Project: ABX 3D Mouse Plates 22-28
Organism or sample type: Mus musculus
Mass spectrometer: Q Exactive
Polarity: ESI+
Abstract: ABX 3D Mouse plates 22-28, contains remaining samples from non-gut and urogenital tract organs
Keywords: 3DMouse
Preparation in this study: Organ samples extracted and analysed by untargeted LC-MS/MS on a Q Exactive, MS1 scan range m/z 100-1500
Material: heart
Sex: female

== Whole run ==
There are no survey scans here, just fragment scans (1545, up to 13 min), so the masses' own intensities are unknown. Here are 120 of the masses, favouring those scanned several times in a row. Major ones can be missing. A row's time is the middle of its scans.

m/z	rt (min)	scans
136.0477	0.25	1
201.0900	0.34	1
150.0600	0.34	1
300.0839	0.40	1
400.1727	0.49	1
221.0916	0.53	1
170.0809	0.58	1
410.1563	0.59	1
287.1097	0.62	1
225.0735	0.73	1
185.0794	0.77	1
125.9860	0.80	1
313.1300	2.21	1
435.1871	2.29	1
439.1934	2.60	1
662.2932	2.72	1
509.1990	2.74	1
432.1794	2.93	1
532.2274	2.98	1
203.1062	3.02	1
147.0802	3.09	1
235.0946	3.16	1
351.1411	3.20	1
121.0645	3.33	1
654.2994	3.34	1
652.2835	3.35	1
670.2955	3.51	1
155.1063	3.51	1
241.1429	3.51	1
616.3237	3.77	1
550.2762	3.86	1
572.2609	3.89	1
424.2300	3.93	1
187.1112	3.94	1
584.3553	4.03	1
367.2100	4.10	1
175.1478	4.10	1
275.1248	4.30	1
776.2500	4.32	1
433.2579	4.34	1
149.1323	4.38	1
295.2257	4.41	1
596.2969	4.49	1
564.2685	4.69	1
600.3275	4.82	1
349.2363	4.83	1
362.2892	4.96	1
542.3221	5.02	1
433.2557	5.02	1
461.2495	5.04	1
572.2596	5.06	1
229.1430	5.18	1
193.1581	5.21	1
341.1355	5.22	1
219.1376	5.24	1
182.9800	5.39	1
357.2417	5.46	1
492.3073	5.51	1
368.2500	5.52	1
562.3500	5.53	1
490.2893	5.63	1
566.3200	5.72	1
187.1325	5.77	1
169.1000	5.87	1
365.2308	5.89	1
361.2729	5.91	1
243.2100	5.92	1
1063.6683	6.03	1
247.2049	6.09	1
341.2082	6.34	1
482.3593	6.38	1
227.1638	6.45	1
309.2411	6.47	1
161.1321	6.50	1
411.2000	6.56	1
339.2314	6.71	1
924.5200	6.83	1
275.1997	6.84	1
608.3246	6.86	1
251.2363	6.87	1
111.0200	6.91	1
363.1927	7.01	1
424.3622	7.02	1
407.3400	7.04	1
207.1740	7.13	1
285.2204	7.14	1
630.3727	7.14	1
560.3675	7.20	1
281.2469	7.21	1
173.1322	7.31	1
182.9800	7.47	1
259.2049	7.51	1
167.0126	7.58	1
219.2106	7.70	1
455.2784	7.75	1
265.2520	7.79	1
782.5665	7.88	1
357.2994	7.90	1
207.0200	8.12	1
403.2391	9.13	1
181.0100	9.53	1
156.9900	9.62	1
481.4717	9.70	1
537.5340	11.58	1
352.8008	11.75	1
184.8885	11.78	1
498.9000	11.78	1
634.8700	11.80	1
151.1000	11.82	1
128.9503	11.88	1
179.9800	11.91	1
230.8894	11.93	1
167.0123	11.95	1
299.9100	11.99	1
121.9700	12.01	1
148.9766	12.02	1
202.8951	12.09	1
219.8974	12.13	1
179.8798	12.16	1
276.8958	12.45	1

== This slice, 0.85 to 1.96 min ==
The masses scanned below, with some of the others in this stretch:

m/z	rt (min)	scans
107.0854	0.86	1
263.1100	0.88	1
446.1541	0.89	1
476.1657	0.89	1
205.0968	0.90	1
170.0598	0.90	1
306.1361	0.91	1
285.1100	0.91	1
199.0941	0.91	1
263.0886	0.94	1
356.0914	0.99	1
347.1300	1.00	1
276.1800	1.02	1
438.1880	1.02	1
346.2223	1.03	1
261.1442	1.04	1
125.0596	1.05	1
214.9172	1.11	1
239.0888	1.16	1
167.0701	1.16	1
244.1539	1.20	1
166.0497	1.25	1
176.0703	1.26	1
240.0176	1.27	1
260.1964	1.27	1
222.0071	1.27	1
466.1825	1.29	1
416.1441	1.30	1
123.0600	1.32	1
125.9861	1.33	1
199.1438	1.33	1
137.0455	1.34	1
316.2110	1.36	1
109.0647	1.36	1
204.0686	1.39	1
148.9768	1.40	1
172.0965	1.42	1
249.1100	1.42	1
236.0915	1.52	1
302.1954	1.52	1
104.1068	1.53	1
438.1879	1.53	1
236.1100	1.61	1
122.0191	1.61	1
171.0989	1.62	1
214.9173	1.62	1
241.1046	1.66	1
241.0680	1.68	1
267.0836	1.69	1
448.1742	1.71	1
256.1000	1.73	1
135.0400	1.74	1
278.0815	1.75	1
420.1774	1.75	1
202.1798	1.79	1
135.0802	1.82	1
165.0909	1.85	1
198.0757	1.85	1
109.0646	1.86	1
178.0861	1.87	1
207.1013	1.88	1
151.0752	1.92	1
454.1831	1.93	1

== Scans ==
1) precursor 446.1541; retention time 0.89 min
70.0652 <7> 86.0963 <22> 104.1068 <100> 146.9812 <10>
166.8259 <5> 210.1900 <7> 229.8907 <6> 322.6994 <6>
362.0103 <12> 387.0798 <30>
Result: Tentative composition C17H30NNaO9P+. Another ion of the same compound would help confirm this. Confidence 0.73.
Peaks: 387.0798: C14H21NaO9P+ (C3H9N lost); 146.9812: C2H5NaO4P+; 104.1068: C5H14NO+; 86.0963: C5H12N+; 70.0652: C4H8N+

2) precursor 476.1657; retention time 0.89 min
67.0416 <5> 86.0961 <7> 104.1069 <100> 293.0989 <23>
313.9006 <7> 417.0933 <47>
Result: Mass differences fit C3H9N to 417.0933. By mass alone: 104.1069 C5H14NO+, 86.0961 C5H12N+. Often a marker: 104.1069 (choline); isomers are possible. Ranked ion formulas (unconfirmed): C25H27NNaO7+ 0.18. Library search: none.

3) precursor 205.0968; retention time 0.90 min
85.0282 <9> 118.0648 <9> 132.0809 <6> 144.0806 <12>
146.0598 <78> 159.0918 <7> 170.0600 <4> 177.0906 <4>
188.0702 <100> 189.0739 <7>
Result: Level 2: Tryptophan | C11H12N2O2 | [M+H]+ | NC(Cc1c[nH]c2ccccc12)C(=O)O Alternative with the same formula: O=C(O)CNCc1c[nH]c2ccccc12.
Peaks: 188.0702: C11H10NO2+ (NH3 lost); 170.0600: C11H8NO+ (H2O + NH3 lost); 159.0918: C10H11N2+ (CH2O2 lost); 146.0598: C9H8NO+ (C2H5NO lost); 144.0806: C10H10N+ (CH3NO2 lost); 132.0809: C9H10N+ (C2H3NO2 lost); 118.0648: C8H8N+ (C3H5NO2 lost)

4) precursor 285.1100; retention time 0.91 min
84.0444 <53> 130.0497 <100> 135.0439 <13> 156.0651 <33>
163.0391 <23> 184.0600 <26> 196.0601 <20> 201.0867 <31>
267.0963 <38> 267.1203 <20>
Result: By mass alone: 84.0444 C4H6NO+. Often a marker: 84.0444 (glutamate or glutamine fragment); isomers are possible. No confident formula. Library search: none.

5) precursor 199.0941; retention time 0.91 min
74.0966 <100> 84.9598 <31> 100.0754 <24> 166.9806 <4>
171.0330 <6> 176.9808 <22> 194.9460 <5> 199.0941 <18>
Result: No confident formula. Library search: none.

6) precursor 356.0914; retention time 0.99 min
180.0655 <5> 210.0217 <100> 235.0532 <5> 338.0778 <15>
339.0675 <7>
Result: Ranked ion formulas (unconfirmed): C14H18N3O6S+ 0.21. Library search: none.

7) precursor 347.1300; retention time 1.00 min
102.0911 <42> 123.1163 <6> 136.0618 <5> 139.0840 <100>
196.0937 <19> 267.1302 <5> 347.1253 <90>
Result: By mass alone: 123.1163 C9H15+, 102.0911 C5H12NO+. No confident formula. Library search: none.

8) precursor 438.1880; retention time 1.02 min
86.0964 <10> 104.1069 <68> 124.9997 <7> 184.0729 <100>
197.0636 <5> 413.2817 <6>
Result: By mass alone: 104.1069 C5H14NO+, 86.0964 C5H12N+. Often a marker: 104.1069 (choline); isomers are possible. Ranked ion formulas (unconfirmed): C23H29NNaO6+ 0.17. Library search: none.

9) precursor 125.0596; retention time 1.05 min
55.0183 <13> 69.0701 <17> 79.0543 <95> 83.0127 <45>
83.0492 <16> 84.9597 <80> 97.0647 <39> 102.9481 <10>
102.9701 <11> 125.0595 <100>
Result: Tentative composition C7H9O2+. This spectrum alone may not be enough to confirm it. Confidence 0.84.
Peaks: 125.0595: C7H9O2+ precursor; 97.0647: C6H9O+ (CO lost); 83.0492: C5H7O+ (C2H2O lost); 83.0127: C4H3O2+ (C3H6 lost); 79.0543: C6H7+ (CH2O2 lost); 69.0701: C5H9+ (C2O2 lost); 55.0183: C3H3O+ (C4H6O lost)

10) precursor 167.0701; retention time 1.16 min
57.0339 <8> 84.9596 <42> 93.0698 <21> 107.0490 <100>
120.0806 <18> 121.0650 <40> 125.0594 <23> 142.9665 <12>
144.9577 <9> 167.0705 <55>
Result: Mass differences fit C2H2O to 125.0594, CH2O2 to 121.0650, C2H4O2 to 107.0490, C2H2O3 to 93.0698. By mass alone: 125.0594 C7H9O2+, 121.0650 C8H9O+, 107.0490 C7H7O+, 93.0698 C7H9+, 57.0339 C3H5O+. No confident formula. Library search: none.

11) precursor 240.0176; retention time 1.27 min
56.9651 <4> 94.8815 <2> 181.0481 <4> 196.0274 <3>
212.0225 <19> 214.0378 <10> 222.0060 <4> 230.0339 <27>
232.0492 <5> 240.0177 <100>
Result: Reads as metal adduct ion. Confidence 0.79.

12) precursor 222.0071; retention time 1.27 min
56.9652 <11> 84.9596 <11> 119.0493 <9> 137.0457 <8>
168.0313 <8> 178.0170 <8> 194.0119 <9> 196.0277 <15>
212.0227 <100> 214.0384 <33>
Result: Likely calcium adduct ion: CaC8H8NO4+. Confidence 0.82.

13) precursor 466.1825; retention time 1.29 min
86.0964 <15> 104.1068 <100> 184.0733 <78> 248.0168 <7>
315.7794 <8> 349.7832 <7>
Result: By mass alone: 104.1068 C5H14NO+, 86.0964 C5H12N+. Often a marker: 104.1068 (choline); isomers are possible. Ranked ion formulas (unconfirmed): C24H29NNaO7+ 0.40. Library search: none.

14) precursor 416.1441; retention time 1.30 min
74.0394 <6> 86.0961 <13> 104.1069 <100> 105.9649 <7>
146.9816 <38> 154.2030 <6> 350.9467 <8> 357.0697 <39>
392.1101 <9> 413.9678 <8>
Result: By mass alone: 104.1069 C5H14NO+, 86.0961 C5H12N+. Often a marker: 104.1069 (choline); isomers are possible. No confident formula. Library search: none.

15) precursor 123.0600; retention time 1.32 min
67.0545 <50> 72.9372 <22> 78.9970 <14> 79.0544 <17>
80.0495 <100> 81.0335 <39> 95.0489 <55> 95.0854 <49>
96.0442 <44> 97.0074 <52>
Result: No confident formula. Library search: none.

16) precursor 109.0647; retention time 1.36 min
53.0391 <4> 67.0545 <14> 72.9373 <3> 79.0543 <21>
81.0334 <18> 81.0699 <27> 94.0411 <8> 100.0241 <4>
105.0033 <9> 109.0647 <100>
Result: Ion C7H9O+, likely [M+H]+ of C7H8O; structure open. Confidence 0.82.
Peaks: 109.0647: C7H9O+ precursor; 94.0411: C6H6O+•; 81.0699: C6H9+ (CO lost); 81.0334: C5H5O+ (C2H4 lost); 79.0543: C6H7+ (CH2O lost); 67.0545: C5H7+ (C2H2O lost); 53.0391: C4H5+ (C3H4O lost)

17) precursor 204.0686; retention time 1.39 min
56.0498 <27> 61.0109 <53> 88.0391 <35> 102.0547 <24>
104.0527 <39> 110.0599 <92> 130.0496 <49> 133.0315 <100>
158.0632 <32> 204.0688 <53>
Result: Tentative composition C8H14NO3S+. Confidence 0.74. Class: Carboxylic acids and derivatives.
Peaks: 204.0688: C8H14NO3S+ precursor; 158.0632: C7H12NOS+ (CH2O2 lost); 133.0315: C5H9O2S+ (C3H5NO lost); 130.0496: C5H8NO3+ (C3H6S lost); 110.0599: C6H8NO+ (C2H6O2S lost); 104.0527: C4H10NS+; 102.0547: C4H8NO2+; 88.0391: C3H6NO2+; 61.0109: C2H5S+; 56.0498: C3H6N+

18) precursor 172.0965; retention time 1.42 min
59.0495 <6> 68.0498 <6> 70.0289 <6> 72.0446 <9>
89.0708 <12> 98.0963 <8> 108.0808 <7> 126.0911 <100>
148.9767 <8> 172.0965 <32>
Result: The ion is C8H14NO3+. Confidence 1.00.
Peaks: 172.0965: C8H14NO3+ precursor; 126.0911: C7H12NO+ (CH2O2 lost); 108.0808: C7H10N+ (CH2O2 + H2O lost); 98.0963: C6H12N+ (C2H2O3 lost); 72.0446: C3H6NO+; 70.0289: C3H4NO+; 68.0498: C4H6N+; 59.0495: C3H7O+

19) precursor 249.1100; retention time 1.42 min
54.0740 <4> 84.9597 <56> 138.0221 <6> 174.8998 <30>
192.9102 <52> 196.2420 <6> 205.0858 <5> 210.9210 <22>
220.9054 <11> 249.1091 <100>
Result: Reads as inorganic or metal-containing ion. Confidence 0.80.

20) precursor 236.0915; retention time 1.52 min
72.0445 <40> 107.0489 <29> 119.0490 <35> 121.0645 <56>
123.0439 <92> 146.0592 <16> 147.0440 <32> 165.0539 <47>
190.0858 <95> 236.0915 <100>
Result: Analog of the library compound (O=C(O)C(Cc1ccc(O)cc1)NCCCO); mass difference -4.0313, -H4. 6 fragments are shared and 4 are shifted. That gives C12H13NO4 ([M+H]+). Probably four fewer hydrogens (two more double bonds or rings); the site is not known. The scaffold is a hypothesis.
Peaks: 236.0915: C12H14NO4+ precursor; 190.0858: C11H12NO2+ (CH2O2 lost); 165.0539: C9H9O3+ (C3H5NO lost); 147.0440: C9H7O2+ (C3H7NO2 lost); 146.0592: C9H8NO+ (C3H6O3 lost); 123.0439: C7H7O2+; 121.0645: C8H9O+; 119.0490: C8H7O+; 107.0489: C7H7O+; 72.0445: C3H6NO+

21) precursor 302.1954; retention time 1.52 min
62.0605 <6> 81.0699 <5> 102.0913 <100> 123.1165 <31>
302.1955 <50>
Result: Tentatively CC1(C)CC(OC(=O)CCC(=O)O)CC(C)(C)N1CCO (C15H27NO5, [M+H]+). Confidence 0.64.
Peaks: 302.1955: C15H28NO5+ precursor; 123.1165: C9H15+; 102.0913: C5H12NO+; 81.0699: C6H9+; 62.0605: C2H8NO+
Candidates for C15H27NO5 [M+H]+, with the chance of each: CC1(C)CC(OC(=O)CCC(=O)O)CC(C)(C)N1CCO: 0.64; CC1(C)CC(O)CC(C)(C)N1CCOC(=O)CCC(=O)O: 0.05; CCON1C(C)(C)CC(OC(=O)CCC(=O)O)CC1(C)C: 0.04; CC(O)N1C(C)(C)CC(OC(=O)CCC(=O)O)CC1(C)C: 0.03; other: 0.24

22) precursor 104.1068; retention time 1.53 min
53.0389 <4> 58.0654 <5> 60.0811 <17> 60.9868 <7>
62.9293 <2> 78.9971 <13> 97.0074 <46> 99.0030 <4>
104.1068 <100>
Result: The ion is C5H14NO+.

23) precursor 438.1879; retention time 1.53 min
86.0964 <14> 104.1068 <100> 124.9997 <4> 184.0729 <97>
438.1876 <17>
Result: By mass alone: 104.1068 C5H14NO+, 86.0964 C5H12N+. Often a marker: 104.1068 (choline); isomers are possible. Ranked ion formulas (unconfirmed): C18H33NO9P+ 0.35; C23H29NNaO6+ 0.20; C20H33KNO7+ 0.09. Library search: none.

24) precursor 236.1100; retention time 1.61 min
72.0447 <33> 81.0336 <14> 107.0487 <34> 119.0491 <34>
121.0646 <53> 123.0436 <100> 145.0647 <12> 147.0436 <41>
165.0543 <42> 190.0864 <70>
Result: By mass alone: 121.0646 C8H9O+, 107.0487 C7H7O+, 81.0336 C5H5O+, 72.0447 C3H6NO+. No confident formula. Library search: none.

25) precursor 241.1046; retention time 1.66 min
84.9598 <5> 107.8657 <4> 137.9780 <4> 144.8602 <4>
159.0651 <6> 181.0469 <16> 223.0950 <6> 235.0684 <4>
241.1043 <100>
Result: Tentative composition C10H18NaO5+. A better scan would help confirm this.

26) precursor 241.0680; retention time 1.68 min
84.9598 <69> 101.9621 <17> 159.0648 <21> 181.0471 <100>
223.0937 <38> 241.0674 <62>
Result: [M+Na]+ of C9H14O6; a weak lead is triacetin, CC(=O)OCC(COC(C)=O)OC(C)=O or something close to it.

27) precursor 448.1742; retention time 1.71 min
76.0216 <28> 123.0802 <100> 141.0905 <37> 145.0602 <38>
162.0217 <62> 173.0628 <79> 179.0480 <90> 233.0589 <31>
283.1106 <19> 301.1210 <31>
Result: The ion is C18H30N3O8S+. Confidence 0.99. Class: Carboxylic acids and derivatives.
Peaks: 301.1210: C13H21N2O4S+; 283.1106: C13H19N2O3S+; 173.0628: C8H13O2S+; 162.0217: C5H8NO3S+; 145.0602: C5H9N2O3+; 141.0905: C8H13O2+; 123.0802: C8H11O+; 76.0216: C2H6NS+

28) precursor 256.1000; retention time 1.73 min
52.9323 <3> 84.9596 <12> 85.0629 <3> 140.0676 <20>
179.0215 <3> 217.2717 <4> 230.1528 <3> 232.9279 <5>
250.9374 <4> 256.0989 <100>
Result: Tentative composition C12H18NO3S+. Another ion of the same compound would help confirm this.

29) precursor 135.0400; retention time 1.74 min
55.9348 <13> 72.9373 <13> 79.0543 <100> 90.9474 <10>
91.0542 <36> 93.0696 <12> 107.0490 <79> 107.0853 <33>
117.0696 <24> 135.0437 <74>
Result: By mass alone: 79.0543 C6H7+. No confident formula. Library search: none.

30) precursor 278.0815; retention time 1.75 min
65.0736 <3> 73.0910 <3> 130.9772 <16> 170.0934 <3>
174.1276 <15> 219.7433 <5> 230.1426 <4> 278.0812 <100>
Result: Tentative composition C12H17NNaO3S+. Confidence 0.66.
Peaks: 278.0812: C12H17NNaO3S+ precursor; 174.1276: C12H16N+; 170.0934: C10H13NNa+; 130.9772: C2H4NaO3S+

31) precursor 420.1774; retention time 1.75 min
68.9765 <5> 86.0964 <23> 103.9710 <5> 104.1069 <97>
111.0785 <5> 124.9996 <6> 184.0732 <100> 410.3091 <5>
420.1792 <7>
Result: By mass alone: 104.1069 C5H14NO+, 86.0964 C5H12N+. Often a marker: 104.1069 (choline); isomers are possible. Ranked ion formulas (unconfirmed): C18H31NO8P+ 0.29. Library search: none.

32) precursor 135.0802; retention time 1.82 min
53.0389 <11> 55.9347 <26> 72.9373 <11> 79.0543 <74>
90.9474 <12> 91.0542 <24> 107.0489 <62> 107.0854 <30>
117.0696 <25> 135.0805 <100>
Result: The ion is C9H11O+. Confidence 1.00.
Peaks: 135.0805: C9H11O+ precursor; 117.0696: C9H9+ (H2O lost); 107.0854: C8H11+ (CO lost); 107.0489: C7H7O+ (C2H4 lost); 91.0542: C7H7+ (C2H4O lost); 79.0543: C6H7+ (C3H4O lost); 53.0389: C4H5+ (C5H6O lost)
Candidates for C9H12O2 [M+H-H2O]+, with the chance of each: 3a-hydroxy-5,6,7,7a-tetrahydro-4H-inden-1-one, O=C1C=CC2(O)CCCCC12: 0.05; 7-hydroxy-3a,4,5,6,7,7a-hexahydroinden-1-one, O=C1C=CC2CCCC(O)C12: 0.03; 3-(cyclohexen-1-yl)prop-2-enoic acid, O=C(O)C=CC1=CCCCC1: 0.03; other: 0.89

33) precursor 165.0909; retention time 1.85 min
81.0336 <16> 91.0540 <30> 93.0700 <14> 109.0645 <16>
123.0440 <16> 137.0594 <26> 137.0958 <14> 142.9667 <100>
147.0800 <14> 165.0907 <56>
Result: The ion is C10H13O2+. Confidence 1.00.
Peaks: 165.0907: C10H13O2+ precursor; 147.0800: C10H11O+ (H2O lost); 137.0958: C9H13O+ (CO lost); 137.0594: C8H9O2+ (C2H4 lost); 123.0440: C7H7O2+ (C3H6 lost); 109.0645: C7H9O+ (C3H4O lost); 93.0700: C7H9+ (C3H4O2 lost); 91.0540: C7H7+ (C3H6O2 lost); 81.0336: C5H5O+ (C5H8O lost)

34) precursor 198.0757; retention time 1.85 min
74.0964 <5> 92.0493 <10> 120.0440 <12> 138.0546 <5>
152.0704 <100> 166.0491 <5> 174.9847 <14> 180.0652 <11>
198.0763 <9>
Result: Ion C9H12NO4+, likely [M+H]+ of C9H11NO4; structure open. Confidence 0.93.
Peaks: 198.0763: C9H12NO4+ precursor; 180.0652: C9H10NO3+ (H2O lost); 166.0491: C8H8NO3+ (CH4O lost); 152.0704: C8H10NO2+ (CH2O2 lost); 138.0546: C7H8NO2+ (C2H4O2 lost); 120.0440: C7H6NO+ (C2H6O3 lost); 92.0493: C6H6N+

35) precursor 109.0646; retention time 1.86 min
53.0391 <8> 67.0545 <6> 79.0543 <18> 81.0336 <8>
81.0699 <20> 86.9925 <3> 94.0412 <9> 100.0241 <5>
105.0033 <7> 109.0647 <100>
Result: The ion is C7H9O+. Confidence 1.00.
Peaks: 109.0647: C7H9O+ precursor; 94.0412: C6H6O+•; 81.0699: C6H9+ (CO lost); 81.0336: C5H5O+ (C2H4 lost); 79.0543: C6H7+ (CH2O lost); 67.0545: C5H7+ (C2H2O lost); 53.0391: C4H5+ (C3H4O lost)

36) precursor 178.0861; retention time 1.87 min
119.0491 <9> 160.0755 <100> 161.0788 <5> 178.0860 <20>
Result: [M+H]+ of C10H11NO2, probably 5-Hydroxytryptophol, OCCc1c[nH]c2ccc(O)cc12. Confidence 0.78. Class: Indoles and derivatives.
Peaks: 178.0860: C10H12NO2+ precursor; 160.0755: C10H10NO+ (H2O lost); 119.0491: C8H7O+ (C2H5NO lost)
Candidates for C10H11NO2 [M+H]+, with the chance of each: 5-Hydroxytryptophol, OCCc1c[nH]c2ccc(O)cc12: 0.78; other: 0.22

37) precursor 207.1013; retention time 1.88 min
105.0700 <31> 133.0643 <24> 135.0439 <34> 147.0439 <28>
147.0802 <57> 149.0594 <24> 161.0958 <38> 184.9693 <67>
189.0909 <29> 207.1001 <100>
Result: The ion is C12H15O3+. Confidence 0.99.
Peaks: 207.1001: C12H15O3+ precursor; 189.0909: C12H13O2+ (H2O lost); 161.0958: C11H13O+ (CH2O2 lost); 149.0594: C9H9O2+ (C3H6O lost); 147.0802: C10H11O+ (C2H4O2 lost); 147.0439: C9H7O2+ (C3H8O lost); 135.0439: C8H7O2+ (C4H8O lost); 133.0643: C9H9O+ (C3H6O2 lost); 105.0700: C8H9+

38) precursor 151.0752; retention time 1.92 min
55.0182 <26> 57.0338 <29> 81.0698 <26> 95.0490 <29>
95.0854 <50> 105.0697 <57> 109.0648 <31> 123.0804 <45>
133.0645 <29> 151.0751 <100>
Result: The ion is C9H11O2+. Confidence 1.00.
Peaks: 151.0751: C9H11O2+ precursor; 133.0645: C9H9O+ (H2O lost); 123.0804: C8H11O+ (CO lost); 109.0648: C7H9O+ (C2H2O lost); 105.0697: C8H9+ (CH2O2 lost); 95.0854: C7H11+ (C2O2 lost); 95.0490: C6H7O+ (C3H4O lost); 81.0698: C6H9+ (C3H2O2 lost); 57.0338: C3H5O+ (C6H6O lost); 55.0182: C3H3O+ (C6H8O lost)

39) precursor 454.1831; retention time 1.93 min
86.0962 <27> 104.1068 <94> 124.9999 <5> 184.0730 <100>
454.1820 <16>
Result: Tentative composition C18H33NO10P+. Confidence 0.59.
Peaks: 454.1820: C18H33NO10P+ precursor; 184.0730: C5H15NO4P+; 124.9999: C2H6O4P+; 104.1068: C5H14NO+; 86.0962: C5H12N+

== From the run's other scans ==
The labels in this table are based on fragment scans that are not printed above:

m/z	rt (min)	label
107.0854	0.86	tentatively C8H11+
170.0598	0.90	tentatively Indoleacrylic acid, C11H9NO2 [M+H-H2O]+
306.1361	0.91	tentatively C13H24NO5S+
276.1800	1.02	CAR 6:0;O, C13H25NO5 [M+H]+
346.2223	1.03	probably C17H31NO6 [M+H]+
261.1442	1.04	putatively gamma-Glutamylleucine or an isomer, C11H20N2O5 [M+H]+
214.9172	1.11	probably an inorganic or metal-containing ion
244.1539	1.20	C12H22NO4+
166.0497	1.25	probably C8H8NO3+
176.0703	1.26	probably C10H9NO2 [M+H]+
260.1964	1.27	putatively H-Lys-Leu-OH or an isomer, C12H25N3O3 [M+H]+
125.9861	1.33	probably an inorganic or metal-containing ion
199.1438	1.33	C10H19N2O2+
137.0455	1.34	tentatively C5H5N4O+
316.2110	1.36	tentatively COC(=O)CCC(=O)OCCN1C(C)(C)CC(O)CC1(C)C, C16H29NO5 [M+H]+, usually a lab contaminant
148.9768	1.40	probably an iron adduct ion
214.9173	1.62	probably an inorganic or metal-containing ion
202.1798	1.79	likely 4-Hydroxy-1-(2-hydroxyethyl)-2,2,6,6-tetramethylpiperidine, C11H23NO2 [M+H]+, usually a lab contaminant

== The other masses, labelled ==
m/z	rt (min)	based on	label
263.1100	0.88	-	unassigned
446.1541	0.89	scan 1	tentatively C17H30NNaO9P+
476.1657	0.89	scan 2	unassigned
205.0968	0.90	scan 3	putatively Tryptophan or an isomer, C11H12N2O2 [M+H]+
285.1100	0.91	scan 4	unassigned
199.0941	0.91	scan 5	unassigned
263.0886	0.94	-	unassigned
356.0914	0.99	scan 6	unassigned
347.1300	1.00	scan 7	unassigned
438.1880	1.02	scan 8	unassigned
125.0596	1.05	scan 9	tentatively C7H9O2+
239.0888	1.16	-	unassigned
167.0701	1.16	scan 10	unassigned
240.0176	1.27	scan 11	probably a metal adduct ion
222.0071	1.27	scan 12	probably a calcium adduct ion
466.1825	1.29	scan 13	unassigned
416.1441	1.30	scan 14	unassigned
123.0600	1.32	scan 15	unassigned
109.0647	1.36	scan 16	probably C7H8O [M+H]+
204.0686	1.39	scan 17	tentatively C8H14NO3S+
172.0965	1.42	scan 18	C8H14NO3+
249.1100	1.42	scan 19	probably an inorganic or metal-containing ion
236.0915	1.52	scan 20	probably C12H13NO4 [M+H]+
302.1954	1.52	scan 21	tentatively CC1(C)CC(OC(=O)CCC(=O)O)CC(C)(C)N1CCO, C15H27NO5 [M+H]+, usually a lab contaminant
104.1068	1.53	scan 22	probably C5H14NO+
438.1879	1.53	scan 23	unassigned
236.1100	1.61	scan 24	unassigned
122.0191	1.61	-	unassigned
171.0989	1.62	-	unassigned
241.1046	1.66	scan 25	tentatively C10H18NaO5+
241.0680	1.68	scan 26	tentatively triacetin or an isomer, C9H14O6 [M+Na]+
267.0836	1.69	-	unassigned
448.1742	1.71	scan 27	C18H30N3O8S+
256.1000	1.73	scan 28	tentatively C12H18NO3S+
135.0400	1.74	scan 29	unassigned
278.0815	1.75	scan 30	tentatively C12H17NNaO3S+
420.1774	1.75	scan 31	unassigned
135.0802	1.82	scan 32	C9H11O+
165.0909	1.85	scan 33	C10H13O2+
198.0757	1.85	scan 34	probably C9H11NO4 [M+H]+
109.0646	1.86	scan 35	C7H9O+
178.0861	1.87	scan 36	likely 5-Hydroxytryptophol, C10H11NO2 [M+H]+
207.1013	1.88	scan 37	C12H15O3+
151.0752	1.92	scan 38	C9H11O2+
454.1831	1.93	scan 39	tentatively C18H33NO10P+